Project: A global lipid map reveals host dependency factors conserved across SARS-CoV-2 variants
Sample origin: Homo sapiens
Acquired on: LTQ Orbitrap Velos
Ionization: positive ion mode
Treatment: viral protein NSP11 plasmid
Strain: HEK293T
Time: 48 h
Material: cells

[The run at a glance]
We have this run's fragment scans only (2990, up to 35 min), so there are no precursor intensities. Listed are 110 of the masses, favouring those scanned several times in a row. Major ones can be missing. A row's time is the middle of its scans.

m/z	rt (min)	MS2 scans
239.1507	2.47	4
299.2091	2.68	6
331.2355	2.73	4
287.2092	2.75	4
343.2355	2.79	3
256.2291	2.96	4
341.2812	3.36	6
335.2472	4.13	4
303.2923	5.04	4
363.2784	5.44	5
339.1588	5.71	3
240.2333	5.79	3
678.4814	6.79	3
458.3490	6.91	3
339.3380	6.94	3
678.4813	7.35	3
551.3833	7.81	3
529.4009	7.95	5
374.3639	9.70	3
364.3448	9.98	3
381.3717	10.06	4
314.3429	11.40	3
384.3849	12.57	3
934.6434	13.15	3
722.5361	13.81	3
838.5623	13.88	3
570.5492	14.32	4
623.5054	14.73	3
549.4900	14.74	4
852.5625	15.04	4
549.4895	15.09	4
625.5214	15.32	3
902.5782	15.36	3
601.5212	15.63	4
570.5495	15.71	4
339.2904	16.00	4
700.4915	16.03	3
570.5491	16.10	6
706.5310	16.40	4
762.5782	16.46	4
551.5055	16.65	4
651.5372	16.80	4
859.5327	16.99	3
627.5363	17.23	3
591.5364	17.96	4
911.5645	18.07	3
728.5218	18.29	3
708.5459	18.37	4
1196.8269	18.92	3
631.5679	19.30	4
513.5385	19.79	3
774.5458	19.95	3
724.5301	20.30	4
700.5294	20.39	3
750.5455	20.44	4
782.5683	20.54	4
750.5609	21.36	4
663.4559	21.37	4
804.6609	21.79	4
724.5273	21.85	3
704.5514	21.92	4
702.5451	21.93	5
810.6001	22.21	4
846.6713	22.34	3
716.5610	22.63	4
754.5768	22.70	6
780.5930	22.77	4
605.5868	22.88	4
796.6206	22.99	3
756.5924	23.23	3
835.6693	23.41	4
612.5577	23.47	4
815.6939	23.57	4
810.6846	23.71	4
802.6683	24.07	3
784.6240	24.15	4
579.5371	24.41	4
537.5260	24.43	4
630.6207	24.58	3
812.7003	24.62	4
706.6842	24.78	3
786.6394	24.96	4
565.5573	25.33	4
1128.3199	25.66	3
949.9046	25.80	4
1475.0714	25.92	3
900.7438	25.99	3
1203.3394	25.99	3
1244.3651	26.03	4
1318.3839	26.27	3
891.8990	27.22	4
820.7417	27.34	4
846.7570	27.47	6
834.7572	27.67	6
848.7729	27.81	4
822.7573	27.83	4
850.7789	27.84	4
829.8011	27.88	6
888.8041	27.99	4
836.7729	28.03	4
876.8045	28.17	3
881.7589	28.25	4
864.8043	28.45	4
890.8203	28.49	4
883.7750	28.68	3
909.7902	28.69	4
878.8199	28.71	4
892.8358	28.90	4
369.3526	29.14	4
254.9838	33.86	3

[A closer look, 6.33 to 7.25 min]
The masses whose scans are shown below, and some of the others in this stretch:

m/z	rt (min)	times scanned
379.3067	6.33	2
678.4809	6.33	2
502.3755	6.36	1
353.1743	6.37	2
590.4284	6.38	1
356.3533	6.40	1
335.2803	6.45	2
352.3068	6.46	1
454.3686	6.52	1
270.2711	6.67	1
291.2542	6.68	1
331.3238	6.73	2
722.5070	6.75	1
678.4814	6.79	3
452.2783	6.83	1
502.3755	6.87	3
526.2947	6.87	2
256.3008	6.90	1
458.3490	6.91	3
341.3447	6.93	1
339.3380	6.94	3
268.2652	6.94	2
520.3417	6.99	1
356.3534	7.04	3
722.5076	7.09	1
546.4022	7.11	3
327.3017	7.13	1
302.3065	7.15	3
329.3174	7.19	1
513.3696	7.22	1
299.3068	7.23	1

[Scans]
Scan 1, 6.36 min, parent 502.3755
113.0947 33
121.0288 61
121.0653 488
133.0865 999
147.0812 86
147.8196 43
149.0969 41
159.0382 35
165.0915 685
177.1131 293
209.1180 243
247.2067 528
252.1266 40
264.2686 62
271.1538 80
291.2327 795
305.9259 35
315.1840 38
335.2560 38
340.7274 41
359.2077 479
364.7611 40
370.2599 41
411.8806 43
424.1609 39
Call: [M+NH4]+ of C27H48O7; a weak lead is CCCCCCCCCc1ccc(OCCOCCOCCOCCOCCOCCO)cc1 or something close to it. (p = 0.51).
Annotated peaks:
- 121.0288 C7H5O2+
- 121.0653 C8H9O+
- 147.0812 C10H11O+
- 149.0969 C10H13O+
- 165.0915 C10H13O2+
- 209.1180 C12H17O3+
- 247.2067 C17H27O+
- 264.2686 C18H34N+
- 359.2077 C18H31O7+
- 370.2599 C20H36NO5+
Ranked candidates for C27H48O7 [M+NH4]+:
- 0.37 CCCCCCCCCc1ccc(OCCOCCOCCOCCOCCOCCO)cc1
- 0.29 CCCCCCC(C)(C)c1ccc(OCCOCCOCCOCCOCCOCCO)cc1
- 0.04 CCC(C)CCC(CC)c1ccc(OCCOCCOCCOCCOCCOCCO)cc1
- 0.30 not listed

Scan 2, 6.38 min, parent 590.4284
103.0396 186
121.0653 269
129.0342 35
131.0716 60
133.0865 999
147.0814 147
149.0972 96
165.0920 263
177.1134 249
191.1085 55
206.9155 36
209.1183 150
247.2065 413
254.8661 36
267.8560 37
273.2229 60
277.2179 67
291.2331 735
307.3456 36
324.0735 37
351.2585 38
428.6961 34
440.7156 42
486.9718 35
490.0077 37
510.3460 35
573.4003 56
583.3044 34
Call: Composition C31H60NO9+; not identified further. (p = 0.99).
Annotated peaks:
- 103.0396 C4H7O3+
- 121.0653 C8H9O+
- 131.0716 C6H11O3+
- 147.0814 C10H11O+
- 149.0972 C10H13O+
- 165.0920 C10H13O2+
- 209.1183 C12H17O3+
- 247.2065 C17H27O+
- 273.2229 C19H29O+
- 277.2179 C18H29O2+
- 291.2331 C19H31O2+
- 573.4003 C31H57O9+

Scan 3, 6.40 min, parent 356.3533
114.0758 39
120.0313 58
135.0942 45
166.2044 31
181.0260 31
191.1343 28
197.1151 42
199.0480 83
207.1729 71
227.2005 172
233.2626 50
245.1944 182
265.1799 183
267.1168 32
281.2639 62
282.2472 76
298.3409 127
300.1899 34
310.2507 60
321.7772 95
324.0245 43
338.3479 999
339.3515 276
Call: Ion formula probably C22H46NO2+.

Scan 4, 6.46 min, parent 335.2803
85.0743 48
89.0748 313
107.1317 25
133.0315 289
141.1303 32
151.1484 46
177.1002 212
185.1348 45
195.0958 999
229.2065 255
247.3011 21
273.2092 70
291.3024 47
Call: Composition C18H39O5+; not identified further. This scan alone may not settle the call. Some main peaks are unassigned, so the spectrum may be mixed.

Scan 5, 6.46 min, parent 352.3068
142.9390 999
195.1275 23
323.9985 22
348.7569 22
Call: Composition C18H42NO5+; not identified further. Another ion of the same compound would help confirm this. Some main peaks are unassigned, so the spectrum may be mixed.

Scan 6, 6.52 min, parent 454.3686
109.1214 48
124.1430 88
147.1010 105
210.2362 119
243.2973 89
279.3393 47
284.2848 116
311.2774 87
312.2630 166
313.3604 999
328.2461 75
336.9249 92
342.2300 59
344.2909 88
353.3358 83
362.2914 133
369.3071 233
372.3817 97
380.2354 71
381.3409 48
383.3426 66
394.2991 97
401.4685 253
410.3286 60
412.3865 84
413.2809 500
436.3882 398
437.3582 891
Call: Ion formula probably C30H48NO2+. This scan alone may not settle the call. Some main peaks are unassigned, so the spectrum may be mixed.

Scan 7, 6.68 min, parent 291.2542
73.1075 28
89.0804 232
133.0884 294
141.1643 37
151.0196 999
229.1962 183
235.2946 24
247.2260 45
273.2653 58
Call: Composition C16H35O4+; not identified further. This scan alone may not settle the call. Some main peaks are unassigned, so the spectrum may be mixed.

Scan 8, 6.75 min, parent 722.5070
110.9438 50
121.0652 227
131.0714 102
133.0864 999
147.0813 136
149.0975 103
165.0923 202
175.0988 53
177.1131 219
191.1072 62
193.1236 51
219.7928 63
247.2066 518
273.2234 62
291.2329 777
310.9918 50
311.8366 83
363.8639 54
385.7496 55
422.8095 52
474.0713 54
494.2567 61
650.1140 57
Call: [M+NH4]+ of C37H68O12; a weak lead is CCCCCCCCCc1ccc(OCCOCCOCCOCCOCCOCCOCCOCCOCCOCCOCCO)cc1 or something close to it. (p = 0.52).
Annotated peaks:
- 121.0652 C8H9O+
- 131.0714 C6H11O3+
- 133.0864 C6H13O3+
- 147.0813 C10H11O+
- 149.0975 C10H13O+
- 165.0923 C10H13O2+
- 177.1131 C8H17O4+
- 191.1072 C12H15O2+
- 193.1236 C12H17O2+
- 247.2066 C17H27O+
- 291.2329 C19H31O2+
Ranked candidates for C37H68O12 [M+NH4]+:
- 0.39 CCCCCCCCCc1ccc(OCCOCCOCCOCCOCCOCCOCCOCCOCCOCCOCCO)cc1
- 0.05 CCCCCCC(C)(C)c1ccc(OCCOCCOCCOCCOCCOCCOCCOCCOCCOCCOCCO)cc1
- 0.05 CCC(C)CCC(CC)c1ccc(OCCOCCOCCOCCOCCOCCOCCOCCOCCOCCOCCO)cc1
- 0.04 CCCCCC(C)(CC)c1ccc(OCCOCCOCCOCCOCCOCCOCCOCCOCCOCCOCCO)cc1
- 0.47 not listed

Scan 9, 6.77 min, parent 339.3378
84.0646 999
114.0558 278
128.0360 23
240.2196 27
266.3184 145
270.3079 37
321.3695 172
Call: Composition C21H43N2O+; not identified further. This scan alone may not settle the call. Some main peaks are unassigned, so the spectrum may be mixed.

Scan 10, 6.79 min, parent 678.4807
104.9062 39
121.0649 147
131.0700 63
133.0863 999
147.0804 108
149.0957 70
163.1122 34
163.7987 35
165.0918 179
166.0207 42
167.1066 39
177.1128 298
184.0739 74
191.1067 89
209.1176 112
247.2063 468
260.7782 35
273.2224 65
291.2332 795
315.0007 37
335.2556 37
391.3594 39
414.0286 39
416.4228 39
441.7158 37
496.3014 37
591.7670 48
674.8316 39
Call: [M+NH4]+ of C35H64O11; a weak lead is CCCCCCCCCc1ccc(OCCOCCOCCOCCOCCOCCOCCOCCOCCOCCO)cc1 or something close to it. (p = 0.52).
Annotated peaks:
- 121.0649 C8H9O+
- 131.0700 C6H11O3+
- 133.0863 C6H13O3+
- 147.0804 C10H11O+
- 149.0957 C10H13O+
- 165.0918 C10H13O2+
- 177.1128 C8H17O4+
- 191.1067 C12H15O2+
- 209.1176 C12H17O3+
- 247.2063 C17H27O+
- 273.2224 C19H29O+
- 291.2332 C19H31O2+
Ranked candidates for C35H64O11 [M+NH4]+:
- 0.34 CCCCCCCCCc1ccc(OCCOCCOCCOCCOCCOCCOCCOCCOCCOCCO)cc1
- 0.06 CC(C)CC(C)CC(C)c1ccc(OCCOCCOCCOCCOCCOCCOCCOCCOCCOCCO)cc1
- 0.06 CCC(C)CCC(CC)c1ccc(OCCOCCOCCOCCOCCOCCOCCOCCOCCOCCO)cc1
- 0.04 CCCCCCC(C)(C)c1ccc(OCCOCCOCCOCCOCCOCCOCCOCCOCCOCCO)cc1
- 0.03 CC(C)CCCCCCc1ccc(OCCOCCOCCOCCOCCOCCOCCOCCOCCOCCO)cc1
- 0.47 not listed

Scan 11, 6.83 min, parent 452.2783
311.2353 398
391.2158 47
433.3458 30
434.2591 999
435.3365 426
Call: Ion formula probably C21H43NO7P+. This scan alone may not settle the call. Some main peaks are unassigned, so the spectrum may be mixed.

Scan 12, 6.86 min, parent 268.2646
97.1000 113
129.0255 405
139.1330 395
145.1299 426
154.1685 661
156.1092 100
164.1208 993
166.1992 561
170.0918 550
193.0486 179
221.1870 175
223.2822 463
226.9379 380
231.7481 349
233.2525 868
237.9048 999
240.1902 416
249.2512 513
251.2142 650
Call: Ion formula probably C17H34NO+. This scan alone may not settle the call. Some main peaks are unassigned, so the spectrum may be mixed.

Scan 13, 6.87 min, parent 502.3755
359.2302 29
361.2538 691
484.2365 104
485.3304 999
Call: Composition C27H52NO7+; not identified further. This scan alone may not settle the call.

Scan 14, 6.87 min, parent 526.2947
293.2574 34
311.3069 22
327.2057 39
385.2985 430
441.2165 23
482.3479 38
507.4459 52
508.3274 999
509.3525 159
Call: Composition C27H45NO7P+; not identified further. This scan alone may not settle the call. Some main peaks are unassigned, so the spectrum may be mixed.

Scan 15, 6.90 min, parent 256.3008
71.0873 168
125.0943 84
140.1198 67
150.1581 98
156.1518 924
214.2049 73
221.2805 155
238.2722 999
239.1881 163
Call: Ion formula probably C17H38N+. This scan alone may not settle the call. Some main peaks are unassigned, so the spectrum may be mixed.

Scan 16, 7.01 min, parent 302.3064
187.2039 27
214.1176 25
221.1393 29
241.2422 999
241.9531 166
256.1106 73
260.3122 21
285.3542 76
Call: Composition C18H40NO2+; not identified further.

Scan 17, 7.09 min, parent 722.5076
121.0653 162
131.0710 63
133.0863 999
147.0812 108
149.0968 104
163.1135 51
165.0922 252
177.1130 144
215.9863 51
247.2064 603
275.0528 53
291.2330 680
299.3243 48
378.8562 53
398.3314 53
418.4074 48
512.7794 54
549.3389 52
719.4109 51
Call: [M+NH4]+ of C37H68O12; a weak lead is CCCCCCCCCc1ccc(OCCOCCOCCOCCOCCOCCOCCOCCOCCOCCOCCO)cc1 or something close to it. (p = 0.52). Class: Phenol ethers.
Annotated peaks:
- 121.0653 C8H9O+
- 131.0710 C6H11O3+
- 133.0863 C6H13O3+
- 147.0812 C10H11O+
- 149.0968 C10H13O+
- 165.0922 C10H13O2+
- 177.1130 C8H17O4+
- 247.2064 C17H27O+
- 291.2330 C19H31O2+
Ranked candidates for C37H68O12 [M+NH4]+:
- 0.39 CCCCCCCCCc1ccc(OCCOCCOCCOCCOCCOCCOCCOCCOCCOCCOCCO)cc1
- 0.05 CCCCCCC(C)(C)c1ccc(OCCOCCOCCOCCOCCOCCOCCOCCOCCOCCOCCO)cc1
- 0.05 CCC(C)CCC(CC)c1ccc(OCCOCCOCCOCCOCCOCCOCCOCCOCCOCCOCCO)cc1
- 0.04 CCCCCC(C)(CC)c1ccc(OCCOCCOCCOCCOCCOCCOCCOCCOCCOCCOCCO)cc1
- 0.47 not listed

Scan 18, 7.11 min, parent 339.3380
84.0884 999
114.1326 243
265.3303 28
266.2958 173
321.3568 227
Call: Ion formula probably C21H43N2O+. This scan alone may not settle the call. Some main peaks are unassigned, so the spectrum may be mixed.

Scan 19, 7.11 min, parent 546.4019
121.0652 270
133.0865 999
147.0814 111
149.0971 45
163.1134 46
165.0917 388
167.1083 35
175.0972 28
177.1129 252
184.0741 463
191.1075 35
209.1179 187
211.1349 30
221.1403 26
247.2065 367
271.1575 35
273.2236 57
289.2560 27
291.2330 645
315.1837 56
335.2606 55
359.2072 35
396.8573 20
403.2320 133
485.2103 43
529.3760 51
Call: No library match. Formula: undetermined. Fragments with one fitting formula: 165.0917 C10H13O2+, 133.0865 C6H13O3+, 121.0652 C8H9O+.

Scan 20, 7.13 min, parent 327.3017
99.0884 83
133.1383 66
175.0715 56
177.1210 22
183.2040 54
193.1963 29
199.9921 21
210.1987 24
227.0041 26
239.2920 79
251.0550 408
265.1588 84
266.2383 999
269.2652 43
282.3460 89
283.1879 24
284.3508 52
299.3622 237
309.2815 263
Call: Ion formula probably C19H39N2O2+. This scan alone may not settle the call. Some main peaks are unassigned, so the spectrum may be mixed.

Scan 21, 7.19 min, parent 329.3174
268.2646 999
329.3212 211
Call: Composition C19H41N2O2+; not identified further. This scan alone may not settle the call. (p = 0.94).
Annotated peaks:
- 268.2646 C17H34NO+
- 329.3212 precursor
Ranked candidates for C19H40N2O2 [M+H]+:
- 0.29 N,N-dimethyl-3-(tetradecanoylamino)propan-1-amine oxide, CCCCCCCCCCCCCC(=O)NCCC[N+](C)(C)[O-]
- 0.71 not listed

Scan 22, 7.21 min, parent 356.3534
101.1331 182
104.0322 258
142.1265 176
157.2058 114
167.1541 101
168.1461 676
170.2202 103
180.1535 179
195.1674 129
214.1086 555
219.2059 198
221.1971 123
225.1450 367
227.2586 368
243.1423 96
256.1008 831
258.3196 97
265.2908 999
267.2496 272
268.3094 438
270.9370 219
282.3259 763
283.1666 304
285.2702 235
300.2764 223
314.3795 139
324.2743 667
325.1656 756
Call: Composition C22H46NO2+; not identified further. Some main peaks are unassigned, so the spectrum may be mixed.

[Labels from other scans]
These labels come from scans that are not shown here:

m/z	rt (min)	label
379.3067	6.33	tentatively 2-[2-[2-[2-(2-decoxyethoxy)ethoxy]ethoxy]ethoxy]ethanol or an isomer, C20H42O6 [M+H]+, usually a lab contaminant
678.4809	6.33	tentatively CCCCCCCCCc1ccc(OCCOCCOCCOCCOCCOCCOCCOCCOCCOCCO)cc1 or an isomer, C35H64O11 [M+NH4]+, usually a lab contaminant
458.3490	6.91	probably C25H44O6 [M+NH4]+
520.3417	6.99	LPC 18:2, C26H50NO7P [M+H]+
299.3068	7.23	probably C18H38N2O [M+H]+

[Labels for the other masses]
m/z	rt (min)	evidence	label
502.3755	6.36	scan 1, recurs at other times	tentatively CCCCCCCCCc1ccc(OCCOCCOCCOCCOCCOCCO)cc1 or an isomer, C27H48O7 [M+NH4]+, usually a lab contaminant (perhaps background, or a peak's tail)
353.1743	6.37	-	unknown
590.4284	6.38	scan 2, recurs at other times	C31H60NO9+ (perhaps background, or a peak's tail)
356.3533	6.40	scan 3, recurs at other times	tentatively C22H46NO2+ (perhaps background, or a peak's tail)
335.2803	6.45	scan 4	probably C18H39O5+ (the spectrum may be mixed)
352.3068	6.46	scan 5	probably C18H42NO5+ (the spectrum may be mixed), in a PEG-type series, so probably a contaminant
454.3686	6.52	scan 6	tentatively C30H48NO2+ (the spectrum may be mixed)
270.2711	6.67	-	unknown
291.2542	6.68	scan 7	probably C16H35O4+ (the spectrum may be mixed)
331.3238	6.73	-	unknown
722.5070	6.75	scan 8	tentatively CCCCCCCCCc1ccc(OCCOCCOCCOCCOCCOCCOCCOCCOCCOCCOCCO)cc1 or an isomer, C37H68O12 [M+NH4]+, usually a lab contaminant
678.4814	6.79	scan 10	tentatively CCCCCCCCCc1ccc(OCCOCCOCCOCCOCCOCCOCCOCCOCCOCCO)cc1 or an isomer, C35H64O11 [M+NH4]+, usually a lab contaminant
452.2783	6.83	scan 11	tentatively C21H43NO7P+ (the spectrum may be mixed)
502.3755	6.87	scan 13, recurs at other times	probably C27H52NO7+ (perhaps background, or a peak's tail)
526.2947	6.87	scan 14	probably C27H45NO7P+ (the spectrum may be mixed)
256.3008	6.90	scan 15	tentatively C17H38N+ (the spectrum may be mixed)
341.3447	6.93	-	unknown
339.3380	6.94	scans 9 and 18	probably C21H43N2O+ (the spectrum may be mixed)
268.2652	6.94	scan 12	tentatively C17H34NO+ (the spectrum may be mixed)
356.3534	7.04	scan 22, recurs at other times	probably C22H46NO2+ (the spectrum may be mixed) (perhaps background, or a peak's tail)
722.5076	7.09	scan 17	tentatively CCCCCCCCCc1ccc(OCCOCCOCCOCCOCCOCCOCCOCCOCCOCCOCCO)cc1 or an isomer, C37H68O12 [M+NH4]+, usually a lab contaminant
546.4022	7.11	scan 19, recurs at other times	unknown (perhaps background, or a peak's tail)
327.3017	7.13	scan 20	tentatively C19H39N2O2+ (the spectrum may be mixed)
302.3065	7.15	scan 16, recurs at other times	probably C18H40NO2+ (perhaps background, or a peak's tail)
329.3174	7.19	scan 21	probably C19H41N2O2+
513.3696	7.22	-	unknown